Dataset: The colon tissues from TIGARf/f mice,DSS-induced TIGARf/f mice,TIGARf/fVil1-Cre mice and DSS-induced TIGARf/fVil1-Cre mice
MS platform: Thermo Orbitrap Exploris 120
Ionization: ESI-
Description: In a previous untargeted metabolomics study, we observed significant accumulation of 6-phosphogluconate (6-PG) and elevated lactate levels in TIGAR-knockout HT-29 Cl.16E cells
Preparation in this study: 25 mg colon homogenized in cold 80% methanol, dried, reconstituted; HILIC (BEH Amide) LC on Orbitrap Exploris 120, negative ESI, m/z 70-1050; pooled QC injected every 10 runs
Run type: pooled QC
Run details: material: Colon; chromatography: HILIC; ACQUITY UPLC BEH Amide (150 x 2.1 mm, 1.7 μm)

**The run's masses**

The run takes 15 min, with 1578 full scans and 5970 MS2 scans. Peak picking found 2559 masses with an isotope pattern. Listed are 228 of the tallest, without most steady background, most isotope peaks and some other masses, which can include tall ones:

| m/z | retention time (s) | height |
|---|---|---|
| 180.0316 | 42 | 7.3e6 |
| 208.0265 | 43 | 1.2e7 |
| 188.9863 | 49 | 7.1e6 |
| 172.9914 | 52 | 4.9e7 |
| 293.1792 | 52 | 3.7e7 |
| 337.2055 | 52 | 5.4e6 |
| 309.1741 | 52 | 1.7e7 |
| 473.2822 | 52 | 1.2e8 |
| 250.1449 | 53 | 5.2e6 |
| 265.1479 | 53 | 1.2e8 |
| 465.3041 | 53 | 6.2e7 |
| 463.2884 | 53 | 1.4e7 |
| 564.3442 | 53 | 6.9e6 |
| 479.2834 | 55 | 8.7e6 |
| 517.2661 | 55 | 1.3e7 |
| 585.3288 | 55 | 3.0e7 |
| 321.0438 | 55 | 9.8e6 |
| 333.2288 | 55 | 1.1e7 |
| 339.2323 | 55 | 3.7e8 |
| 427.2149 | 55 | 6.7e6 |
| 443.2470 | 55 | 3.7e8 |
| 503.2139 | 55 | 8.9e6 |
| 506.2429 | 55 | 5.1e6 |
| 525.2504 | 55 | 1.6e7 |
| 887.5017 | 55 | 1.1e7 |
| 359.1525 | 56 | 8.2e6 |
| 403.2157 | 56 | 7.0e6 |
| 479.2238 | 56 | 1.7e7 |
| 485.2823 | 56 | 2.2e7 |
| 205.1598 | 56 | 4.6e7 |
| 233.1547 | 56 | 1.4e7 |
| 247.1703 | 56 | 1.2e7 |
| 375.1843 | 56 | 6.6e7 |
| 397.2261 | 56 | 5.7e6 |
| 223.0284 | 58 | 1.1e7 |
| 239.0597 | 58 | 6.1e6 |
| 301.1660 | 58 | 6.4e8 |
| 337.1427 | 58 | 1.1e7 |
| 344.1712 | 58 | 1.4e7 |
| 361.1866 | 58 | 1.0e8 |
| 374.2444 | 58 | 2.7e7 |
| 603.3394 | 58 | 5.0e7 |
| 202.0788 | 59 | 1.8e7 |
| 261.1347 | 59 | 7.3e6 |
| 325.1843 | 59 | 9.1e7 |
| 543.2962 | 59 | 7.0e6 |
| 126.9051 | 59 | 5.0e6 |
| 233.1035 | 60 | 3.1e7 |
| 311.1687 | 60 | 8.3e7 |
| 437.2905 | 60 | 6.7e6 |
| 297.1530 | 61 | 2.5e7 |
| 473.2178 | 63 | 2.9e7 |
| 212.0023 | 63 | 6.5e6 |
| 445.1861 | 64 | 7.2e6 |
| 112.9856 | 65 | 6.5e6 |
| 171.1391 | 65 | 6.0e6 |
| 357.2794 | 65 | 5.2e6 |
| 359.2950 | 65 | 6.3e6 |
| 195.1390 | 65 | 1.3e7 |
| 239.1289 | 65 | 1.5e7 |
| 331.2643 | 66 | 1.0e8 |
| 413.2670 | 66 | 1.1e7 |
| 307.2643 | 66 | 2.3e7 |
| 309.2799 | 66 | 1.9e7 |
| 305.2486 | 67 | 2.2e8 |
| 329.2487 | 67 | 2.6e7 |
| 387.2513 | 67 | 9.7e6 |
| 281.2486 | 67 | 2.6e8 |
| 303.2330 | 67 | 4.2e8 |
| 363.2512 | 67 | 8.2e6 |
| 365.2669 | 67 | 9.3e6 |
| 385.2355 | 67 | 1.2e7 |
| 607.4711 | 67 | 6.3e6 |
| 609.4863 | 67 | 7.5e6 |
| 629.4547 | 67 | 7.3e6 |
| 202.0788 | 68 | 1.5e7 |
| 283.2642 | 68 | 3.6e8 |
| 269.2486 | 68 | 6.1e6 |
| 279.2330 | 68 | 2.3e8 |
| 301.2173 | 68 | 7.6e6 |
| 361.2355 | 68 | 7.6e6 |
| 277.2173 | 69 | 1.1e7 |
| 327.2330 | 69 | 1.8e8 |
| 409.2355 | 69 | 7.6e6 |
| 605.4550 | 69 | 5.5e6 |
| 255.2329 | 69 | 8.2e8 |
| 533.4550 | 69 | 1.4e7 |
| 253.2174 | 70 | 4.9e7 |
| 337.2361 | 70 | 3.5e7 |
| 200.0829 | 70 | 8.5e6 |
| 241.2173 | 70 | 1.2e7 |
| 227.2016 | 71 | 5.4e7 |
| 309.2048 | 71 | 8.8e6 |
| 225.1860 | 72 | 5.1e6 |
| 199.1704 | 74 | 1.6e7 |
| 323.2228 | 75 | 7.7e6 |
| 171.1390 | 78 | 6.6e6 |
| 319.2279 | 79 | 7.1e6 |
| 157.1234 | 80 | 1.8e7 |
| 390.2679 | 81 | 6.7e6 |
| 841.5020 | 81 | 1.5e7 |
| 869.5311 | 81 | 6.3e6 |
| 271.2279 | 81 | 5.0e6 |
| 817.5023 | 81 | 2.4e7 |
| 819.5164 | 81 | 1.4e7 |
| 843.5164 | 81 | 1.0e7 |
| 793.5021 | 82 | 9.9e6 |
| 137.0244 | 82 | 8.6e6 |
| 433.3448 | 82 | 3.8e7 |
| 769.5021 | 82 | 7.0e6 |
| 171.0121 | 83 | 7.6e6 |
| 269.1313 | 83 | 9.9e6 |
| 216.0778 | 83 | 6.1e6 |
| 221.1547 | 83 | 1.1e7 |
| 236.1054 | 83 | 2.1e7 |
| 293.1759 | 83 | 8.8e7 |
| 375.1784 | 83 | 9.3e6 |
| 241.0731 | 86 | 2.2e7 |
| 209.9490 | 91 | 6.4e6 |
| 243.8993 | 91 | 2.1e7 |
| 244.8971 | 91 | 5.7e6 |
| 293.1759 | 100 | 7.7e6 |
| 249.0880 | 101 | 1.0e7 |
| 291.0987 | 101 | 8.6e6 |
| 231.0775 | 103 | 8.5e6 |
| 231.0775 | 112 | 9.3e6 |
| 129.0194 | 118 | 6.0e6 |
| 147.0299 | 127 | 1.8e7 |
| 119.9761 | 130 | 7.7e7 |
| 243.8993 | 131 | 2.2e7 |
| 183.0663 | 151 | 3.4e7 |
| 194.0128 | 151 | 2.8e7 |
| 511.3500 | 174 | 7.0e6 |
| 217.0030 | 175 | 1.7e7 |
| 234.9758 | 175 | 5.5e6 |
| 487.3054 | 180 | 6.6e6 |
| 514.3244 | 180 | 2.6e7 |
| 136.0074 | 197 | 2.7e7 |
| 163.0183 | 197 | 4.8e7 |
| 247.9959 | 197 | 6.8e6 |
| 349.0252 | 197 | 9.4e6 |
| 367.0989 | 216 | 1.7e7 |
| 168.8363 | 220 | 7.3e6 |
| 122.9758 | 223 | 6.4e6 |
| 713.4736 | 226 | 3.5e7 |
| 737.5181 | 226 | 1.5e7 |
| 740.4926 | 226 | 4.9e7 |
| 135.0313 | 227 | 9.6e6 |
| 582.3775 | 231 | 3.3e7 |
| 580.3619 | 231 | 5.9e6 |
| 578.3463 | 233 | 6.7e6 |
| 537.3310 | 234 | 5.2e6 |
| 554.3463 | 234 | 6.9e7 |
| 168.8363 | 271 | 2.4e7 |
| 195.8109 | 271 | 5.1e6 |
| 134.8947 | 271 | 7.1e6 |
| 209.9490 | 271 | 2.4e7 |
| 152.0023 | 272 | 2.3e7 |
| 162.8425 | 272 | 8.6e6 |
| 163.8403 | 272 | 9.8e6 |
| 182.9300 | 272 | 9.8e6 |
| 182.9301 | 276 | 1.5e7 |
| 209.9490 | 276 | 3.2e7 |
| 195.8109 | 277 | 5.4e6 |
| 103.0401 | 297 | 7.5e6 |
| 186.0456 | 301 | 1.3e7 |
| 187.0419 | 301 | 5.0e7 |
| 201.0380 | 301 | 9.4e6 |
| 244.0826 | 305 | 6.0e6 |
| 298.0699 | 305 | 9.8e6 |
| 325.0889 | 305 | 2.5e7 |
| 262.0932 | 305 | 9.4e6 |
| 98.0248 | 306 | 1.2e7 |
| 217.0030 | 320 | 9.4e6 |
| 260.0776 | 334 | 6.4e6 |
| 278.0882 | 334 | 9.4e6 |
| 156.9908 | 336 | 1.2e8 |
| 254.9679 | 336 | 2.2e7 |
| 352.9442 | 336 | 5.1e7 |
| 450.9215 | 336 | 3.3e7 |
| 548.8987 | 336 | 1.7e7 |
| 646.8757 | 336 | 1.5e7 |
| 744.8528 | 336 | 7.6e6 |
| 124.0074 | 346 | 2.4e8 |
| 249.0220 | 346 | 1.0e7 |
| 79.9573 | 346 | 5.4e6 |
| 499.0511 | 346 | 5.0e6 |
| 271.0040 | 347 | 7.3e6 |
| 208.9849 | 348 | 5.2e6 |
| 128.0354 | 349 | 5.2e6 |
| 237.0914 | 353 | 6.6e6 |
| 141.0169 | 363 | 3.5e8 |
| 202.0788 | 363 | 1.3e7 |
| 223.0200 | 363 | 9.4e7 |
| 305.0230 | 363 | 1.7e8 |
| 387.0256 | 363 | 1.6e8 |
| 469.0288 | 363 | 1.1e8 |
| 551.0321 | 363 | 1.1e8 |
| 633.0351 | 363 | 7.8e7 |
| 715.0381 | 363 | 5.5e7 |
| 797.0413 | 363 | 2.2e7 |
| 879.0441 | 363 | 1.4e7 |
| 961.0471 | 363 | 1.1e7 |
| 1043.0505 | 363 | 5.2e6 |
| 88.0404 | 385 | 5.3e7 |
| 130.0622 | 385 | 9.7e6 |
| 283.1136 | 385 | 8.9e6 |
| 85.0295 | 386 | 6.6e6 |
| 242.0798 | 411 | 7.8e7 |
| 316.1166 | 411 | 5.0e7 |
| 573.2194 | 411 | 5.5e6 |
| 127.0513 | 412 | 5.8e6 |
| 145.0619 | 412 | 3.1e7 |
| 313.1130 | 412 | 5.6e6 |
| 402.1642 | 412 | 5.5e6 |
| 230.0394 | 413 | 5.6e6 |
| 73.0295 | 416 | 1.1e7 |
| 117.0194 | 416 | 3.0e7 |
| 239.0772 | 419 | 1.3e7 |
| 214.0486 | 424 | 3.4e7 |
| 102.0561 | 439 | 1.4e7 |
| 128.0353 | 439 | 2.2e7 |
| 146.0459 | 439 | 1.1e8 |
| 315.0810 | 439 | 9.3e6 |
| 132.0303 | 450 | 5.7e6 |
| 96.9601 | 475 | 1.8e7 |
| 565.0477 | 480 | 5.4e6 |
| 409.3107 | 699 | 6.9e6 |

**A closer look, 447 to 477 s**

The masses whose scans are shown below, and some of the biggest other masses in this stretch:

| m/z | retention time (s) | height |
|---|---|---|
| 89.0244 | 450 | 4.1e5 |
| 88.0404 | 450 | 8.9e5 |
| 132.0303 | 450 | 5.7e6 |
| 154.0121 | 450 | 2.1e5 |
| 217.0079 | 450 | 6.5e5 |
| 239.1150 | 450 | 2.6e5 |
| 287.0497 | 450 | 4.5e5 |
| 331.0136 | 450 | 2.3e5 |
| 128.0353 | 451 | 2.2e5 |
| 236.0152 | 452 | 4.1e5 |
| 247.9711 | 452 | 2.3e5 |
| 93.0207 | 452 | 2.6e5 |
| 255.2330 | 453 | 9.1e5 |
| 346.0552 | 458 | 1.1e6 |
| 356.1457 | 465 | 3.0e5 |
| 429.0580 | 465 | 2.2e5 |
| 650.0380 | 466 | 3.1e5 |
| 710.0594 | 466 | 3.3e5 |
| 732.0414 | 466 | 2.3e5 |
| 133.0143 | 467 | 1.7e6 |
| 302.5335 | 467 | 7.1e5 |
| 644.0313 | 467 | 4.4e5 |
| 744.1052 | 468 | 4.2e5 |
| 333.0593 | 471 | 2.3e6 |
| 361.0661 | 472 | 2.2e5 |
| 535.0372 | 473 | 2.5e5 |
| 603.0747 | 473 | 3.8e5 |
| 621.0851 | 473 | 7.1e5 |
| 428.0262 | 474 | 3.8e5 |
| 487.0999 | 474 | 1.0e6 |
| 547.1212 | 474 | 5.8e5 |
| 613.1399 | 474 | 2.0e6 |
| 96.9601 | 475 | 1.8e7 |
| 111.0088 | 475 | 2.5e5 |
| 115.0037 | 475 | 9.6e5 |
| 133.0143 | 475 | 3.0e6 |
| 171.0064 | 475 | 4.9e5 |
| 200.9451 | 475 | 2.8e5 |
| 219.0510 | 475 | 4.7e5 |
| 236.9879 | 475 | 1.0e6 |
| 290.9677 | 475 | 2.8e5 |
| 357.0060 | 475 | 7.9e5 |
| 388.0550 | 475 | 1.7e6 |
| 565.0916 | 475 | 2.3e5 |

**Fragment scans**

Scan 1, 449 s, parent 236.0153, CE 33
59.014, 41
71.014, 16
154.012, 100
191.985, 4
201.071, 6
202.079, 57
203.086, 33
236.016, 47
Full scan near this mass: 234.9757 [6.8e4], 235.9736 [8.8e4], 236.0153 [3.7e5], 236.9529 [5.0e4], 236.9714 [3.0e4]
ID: Likely salt cluster ion: C6H6NO4F3Na-. Confidence 0.94.

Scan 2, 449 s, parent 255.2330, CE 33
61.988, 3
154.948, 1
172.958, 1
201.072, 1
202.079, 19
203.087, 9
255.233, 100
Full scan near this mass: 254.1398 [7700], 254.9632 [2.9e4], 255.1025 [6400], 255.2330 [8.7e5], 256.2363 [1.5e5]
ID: Composition C16H31O2-; not identified further.

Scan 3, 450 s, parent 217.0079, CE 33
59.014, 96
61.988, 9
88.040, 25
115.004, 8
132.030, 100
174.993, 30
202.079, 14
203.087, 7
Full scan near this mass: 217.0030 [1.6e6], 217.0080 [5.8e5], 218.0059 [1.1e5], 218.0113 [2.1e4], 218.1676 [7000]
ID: Unknown. The spectrum may be mixed.

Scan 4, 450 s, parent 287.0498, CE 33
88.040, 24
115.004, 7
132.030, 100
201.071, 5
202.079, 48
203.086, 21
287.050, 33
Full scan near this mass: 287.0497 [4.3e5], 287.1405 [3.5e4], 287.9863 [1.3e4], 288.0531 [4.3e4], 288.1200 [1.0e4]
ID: By mass alone: 115.004 C4H3O4-, 88.040 C3H6NO2-.

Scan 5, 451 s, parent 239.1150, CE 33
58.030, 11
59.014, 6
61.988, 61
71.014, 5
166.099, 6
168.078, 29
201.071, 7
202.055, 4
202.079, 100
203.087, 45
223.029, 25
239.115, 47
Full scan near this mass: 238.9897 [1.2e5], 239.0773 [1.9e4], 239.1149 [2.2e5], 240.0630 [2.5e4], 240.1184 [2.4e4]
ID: Composition C10H15N4O3-; not identified further. Some main peaks are unassigned, so the spectrum may be mixed.

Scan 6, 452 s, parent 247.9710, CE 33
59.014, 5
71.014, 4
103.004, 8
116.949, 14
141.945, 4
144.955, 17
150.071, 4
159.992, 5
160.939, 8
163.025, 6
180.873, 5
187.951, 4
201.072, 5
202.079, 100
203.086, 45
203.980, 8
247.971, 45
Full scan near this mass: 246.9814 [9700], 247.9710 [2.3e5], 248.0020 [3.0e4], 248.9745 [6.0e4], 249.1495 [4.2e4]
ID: By mass alone: 103.004 C3H3O4-.

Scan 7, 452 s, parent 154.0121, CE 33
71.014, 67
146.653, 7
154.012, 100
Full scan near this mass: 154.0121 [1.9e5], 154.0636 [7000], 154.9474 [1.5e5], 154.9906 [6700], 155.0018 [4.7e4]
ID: [M+Na-2H]- of C4H7NO4, probably Aspartic acid, NC(CC(=O)O)C(=O)O. Confidence 0.89. Class: Carboxylic acids and derivatives. Another ion of the same compound would help confirm this.
Peak assignments:
- 71.014: C3H3O2- loss of CH2NNaO2
- 154.012: C4H5NNaO4- (precursor)

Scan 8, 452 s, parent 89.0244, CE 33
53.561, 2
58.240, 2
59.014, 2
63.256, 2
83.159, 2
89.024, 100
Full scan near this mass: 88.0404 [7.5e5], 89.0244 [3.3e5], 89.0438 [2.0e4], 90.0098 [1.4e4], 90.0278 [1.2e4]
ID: Ion formula probably C3H5O3-. Possibly formed in the source.

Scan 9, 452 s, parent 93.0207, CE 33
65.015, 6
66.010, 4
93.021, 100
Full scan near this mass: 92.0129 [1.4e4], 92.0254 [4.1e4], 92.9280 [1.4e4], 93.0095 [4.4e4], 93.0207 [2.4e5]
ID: C3HN4-; most likely C3H2N4 as [M-H]-. No structure assigned.

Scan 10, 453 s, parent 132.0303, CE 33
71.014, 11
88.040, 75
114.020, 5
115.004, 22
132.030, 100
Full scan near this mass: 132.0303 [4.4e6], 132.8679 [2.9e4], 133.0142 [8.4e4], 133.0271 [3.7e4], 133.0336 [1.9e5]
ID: Appears at about the same time as scan 7, and together they fit one molecule, C4H7NO4, as [M+Na-2H]- there and [M-H]- here. That would make the ion C4H6NO4-.
Peak assignments:
- 71.014: C3H3O2- loss of CH3NO2
- 88.040: C3H6NO2- loss of CO2
- 114.020: C4H4NO3- loss of H2O
- 115.004: C4H3O4- loss of NH3
- 132.030: C4H6NO4- (precursor)

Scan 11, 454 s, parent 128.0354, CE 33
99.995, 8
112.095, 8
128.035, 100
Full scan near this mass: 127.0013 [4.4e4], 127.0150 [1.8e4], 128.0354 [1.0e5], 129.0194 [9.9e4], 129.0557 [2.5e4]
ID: Composition C5H6NO3-; not identified further. Another ion of the same compound would help confirm this.

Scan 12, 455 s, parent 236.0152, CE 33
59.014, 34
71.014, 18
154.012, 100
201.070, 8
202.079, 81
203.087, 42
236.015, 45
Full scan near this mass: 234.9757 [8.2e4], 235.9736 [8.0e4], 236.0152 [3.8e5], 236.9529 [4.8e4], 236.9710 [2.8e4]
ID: No confident match or formula.

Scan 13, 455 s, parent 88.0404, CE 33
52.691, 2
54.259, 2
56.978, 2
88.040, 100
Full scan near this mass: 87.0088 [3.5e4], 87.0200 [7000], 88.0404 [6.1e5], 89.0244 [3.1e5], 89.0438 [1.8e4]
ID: Ion formula probably C3H6NO2-. Possibly formed in the source.

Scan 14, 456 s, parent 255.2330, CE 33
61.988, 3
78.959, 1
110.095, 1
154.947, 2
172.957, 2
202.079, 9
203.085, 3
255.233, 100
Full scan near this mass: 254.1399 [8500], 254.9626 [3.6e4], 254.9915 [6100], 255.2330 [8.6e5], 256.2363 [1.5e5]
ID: Composition C16H31O2-; not identified further.

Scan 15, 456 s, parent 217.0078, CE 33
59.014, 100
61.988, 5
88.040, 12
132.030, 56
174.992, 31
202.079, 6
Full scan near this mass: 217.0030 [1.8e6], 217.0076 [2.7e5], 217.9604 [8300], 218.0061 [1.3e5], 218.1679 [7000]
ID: Unassigned. The spectrum may be mixed.

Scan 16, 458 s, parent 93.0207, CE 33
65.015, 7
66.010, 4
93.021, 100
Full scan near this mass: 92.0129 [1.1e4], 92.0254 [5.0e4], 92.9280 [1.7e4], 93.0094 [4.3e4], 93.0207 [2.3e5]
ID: C3HN4-; most likely C3H2N4 as [M-H]-. No structure assigned.

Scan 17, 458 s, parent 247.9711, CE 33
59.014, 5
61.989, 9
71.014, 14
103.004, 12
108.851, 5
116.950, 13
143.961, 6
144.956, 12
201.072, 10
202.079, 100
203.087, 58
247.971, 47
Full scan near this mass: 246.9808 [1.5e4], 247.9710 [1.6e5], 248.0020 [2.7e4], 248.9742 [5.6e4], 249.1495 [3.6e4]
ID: By mass alone: 103.004 C3H3O4-, 71.014 C3H3O2-.

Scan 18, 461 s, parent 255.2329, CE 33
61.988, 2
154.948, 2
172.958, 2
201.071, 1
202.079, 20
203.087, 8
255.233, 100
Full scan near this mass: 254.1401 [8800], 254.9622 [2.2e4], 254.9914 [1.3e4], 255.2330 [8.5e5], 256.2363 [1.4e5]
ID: C16H31O2-; most likely C16H32O2 as [M-H]-. No structure assigned.

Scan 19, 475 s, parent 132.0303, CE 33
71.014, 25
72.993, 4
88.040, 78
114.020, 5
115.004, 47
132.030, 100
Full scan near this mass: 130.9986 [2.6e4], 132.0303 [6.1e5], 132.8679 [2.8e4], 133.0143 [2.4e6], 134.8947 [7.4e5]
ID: This mass peaks at the same time as that of scan 7, and together they fit one molecule, C4H7NO4, as [M+Na-2H]- there and [M-H]- here. Best structure, with high confidence: Aspartic acid, NC(CC(=O)O)C(=O)O (C4H7NO4, [M-H]-). Confidence 0.94.
Peak assignments:
- 71.014: C3H3O2- loss of CH3NO2
- 72.993: C2HO3- loss of C2H5NO
- 88.040: C3H6NO2- loss of CO2
- 114.020: C4H4NO3- loss of H2O
- 115.004: C4H3O4- loss of NH3
- 132.030: C4H6NO4- (precursor)
Chance of each structure for C4H7NO4 [M-H]-:
- Aspartic acid, NC(CC(=O)O)C(=O)O: 94%
- none of these: 6%

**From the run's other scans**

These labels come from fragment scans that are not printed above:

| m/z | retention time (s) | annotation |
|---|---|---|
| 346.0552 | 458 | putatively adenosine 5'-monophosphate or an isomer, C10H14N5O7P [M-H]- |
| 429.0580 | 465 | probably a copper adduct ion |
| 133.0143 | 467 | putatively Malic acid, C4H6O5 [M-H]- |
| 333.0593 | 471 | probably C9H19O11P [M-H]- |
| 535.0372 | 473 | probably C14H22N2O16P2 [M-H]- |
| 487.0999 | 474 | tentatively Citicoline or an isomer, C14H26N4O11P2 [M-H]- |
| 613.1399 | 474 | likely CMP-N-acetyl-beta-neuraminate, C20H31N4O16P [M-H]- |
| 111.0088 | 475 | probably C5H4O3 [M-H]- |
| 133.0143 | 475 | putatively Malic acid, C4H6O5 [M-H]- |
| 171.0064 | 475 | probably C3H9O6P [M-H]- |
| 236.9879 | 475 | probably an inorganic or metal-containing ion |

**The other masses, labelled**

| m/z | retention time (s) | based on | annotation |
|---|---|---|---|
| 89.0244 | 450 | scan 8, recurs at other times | tentatively C3H5O3- (perhaps background, or a peak's tail) |
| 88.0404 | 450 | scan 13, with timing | C3H6NO2-, probably an in-source fragment of the molecule that gives 132.0303 (Aspartic acid) |
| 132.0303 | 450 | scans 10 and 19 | Aspartic acid, C4H7NO4 [M-H]- |
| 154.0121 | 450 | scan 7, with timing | probably [M+Na-2H]- of the molecule that gives 132.0303 (Aspartic acid) |
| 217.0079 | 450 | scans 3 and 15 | unassigned |
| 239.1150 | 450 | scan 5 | probably C10H15N4O3- (the spectrum may be mixed) |
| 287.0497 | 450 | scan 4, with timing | probably [2M+Na-2H]- of the molecule that gives 132.0303 (Aspartic acid) |
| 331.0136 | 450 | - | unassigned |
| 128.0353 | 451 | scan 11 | probably C5H6NO3- |
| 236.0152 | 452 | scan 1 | probably a salt cluster ion |
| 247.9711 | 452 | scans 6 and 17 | unassigned |
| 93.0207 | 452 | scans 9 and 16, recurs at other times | probably C3H2N4 [M-H]- (perhaps background, or a peak's tail) |
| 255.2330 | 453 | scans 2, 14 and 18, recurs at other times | probably C16H32O2 [M-H]- (perhaps background, or a peak's tail) |
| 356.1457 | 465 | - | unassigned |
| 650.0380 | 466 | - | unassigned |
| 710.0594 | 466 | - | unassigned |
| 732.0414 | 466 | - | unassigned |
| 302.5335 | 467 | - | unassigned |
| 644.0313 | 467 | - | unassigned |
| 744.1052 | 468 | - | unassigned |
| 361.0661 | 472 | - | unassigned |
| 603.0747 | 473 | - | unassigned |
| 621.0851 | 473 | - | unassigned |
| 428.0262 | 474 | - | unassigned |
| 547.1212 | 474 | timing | probably [M+CH3COO]- of the molecule that gives 487.0999 (tentatively Citicoline or an isomer) |
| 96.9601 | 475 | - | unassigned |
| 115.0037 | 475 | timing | probably [M-H-H2O]- of the molecule that gives 133.0143 (putatively Malic acid) |
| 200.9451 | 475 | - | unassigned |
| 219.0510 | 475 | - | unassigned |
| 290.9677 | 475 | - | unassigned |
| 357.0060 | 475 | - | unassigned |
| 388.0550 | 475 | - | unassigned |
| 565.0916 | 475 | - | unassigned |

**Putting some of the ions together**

- At 450 s, 4 masses probably come from one molecule, Aspartic acid (C4H7NO4): 132.0303 [M-H]-, 154.0121 [M+Na-2H]-, 287.0497 [2M+Na-2H]- and 88.0404 fragment.
- At 474 s, 2 masses probably come from one molecule, tentatively Citicoline or an isomer (C14H26N4O11P2): 487.0999 [M-H]- and 547.1212 [M+CH3COO]-.
- At 475 s, 2 masses probably come from one molecule, putatively Malic acid (C4H6O5): 133.0143 [M-H]- and 115.0037 [M-H-H2O]-.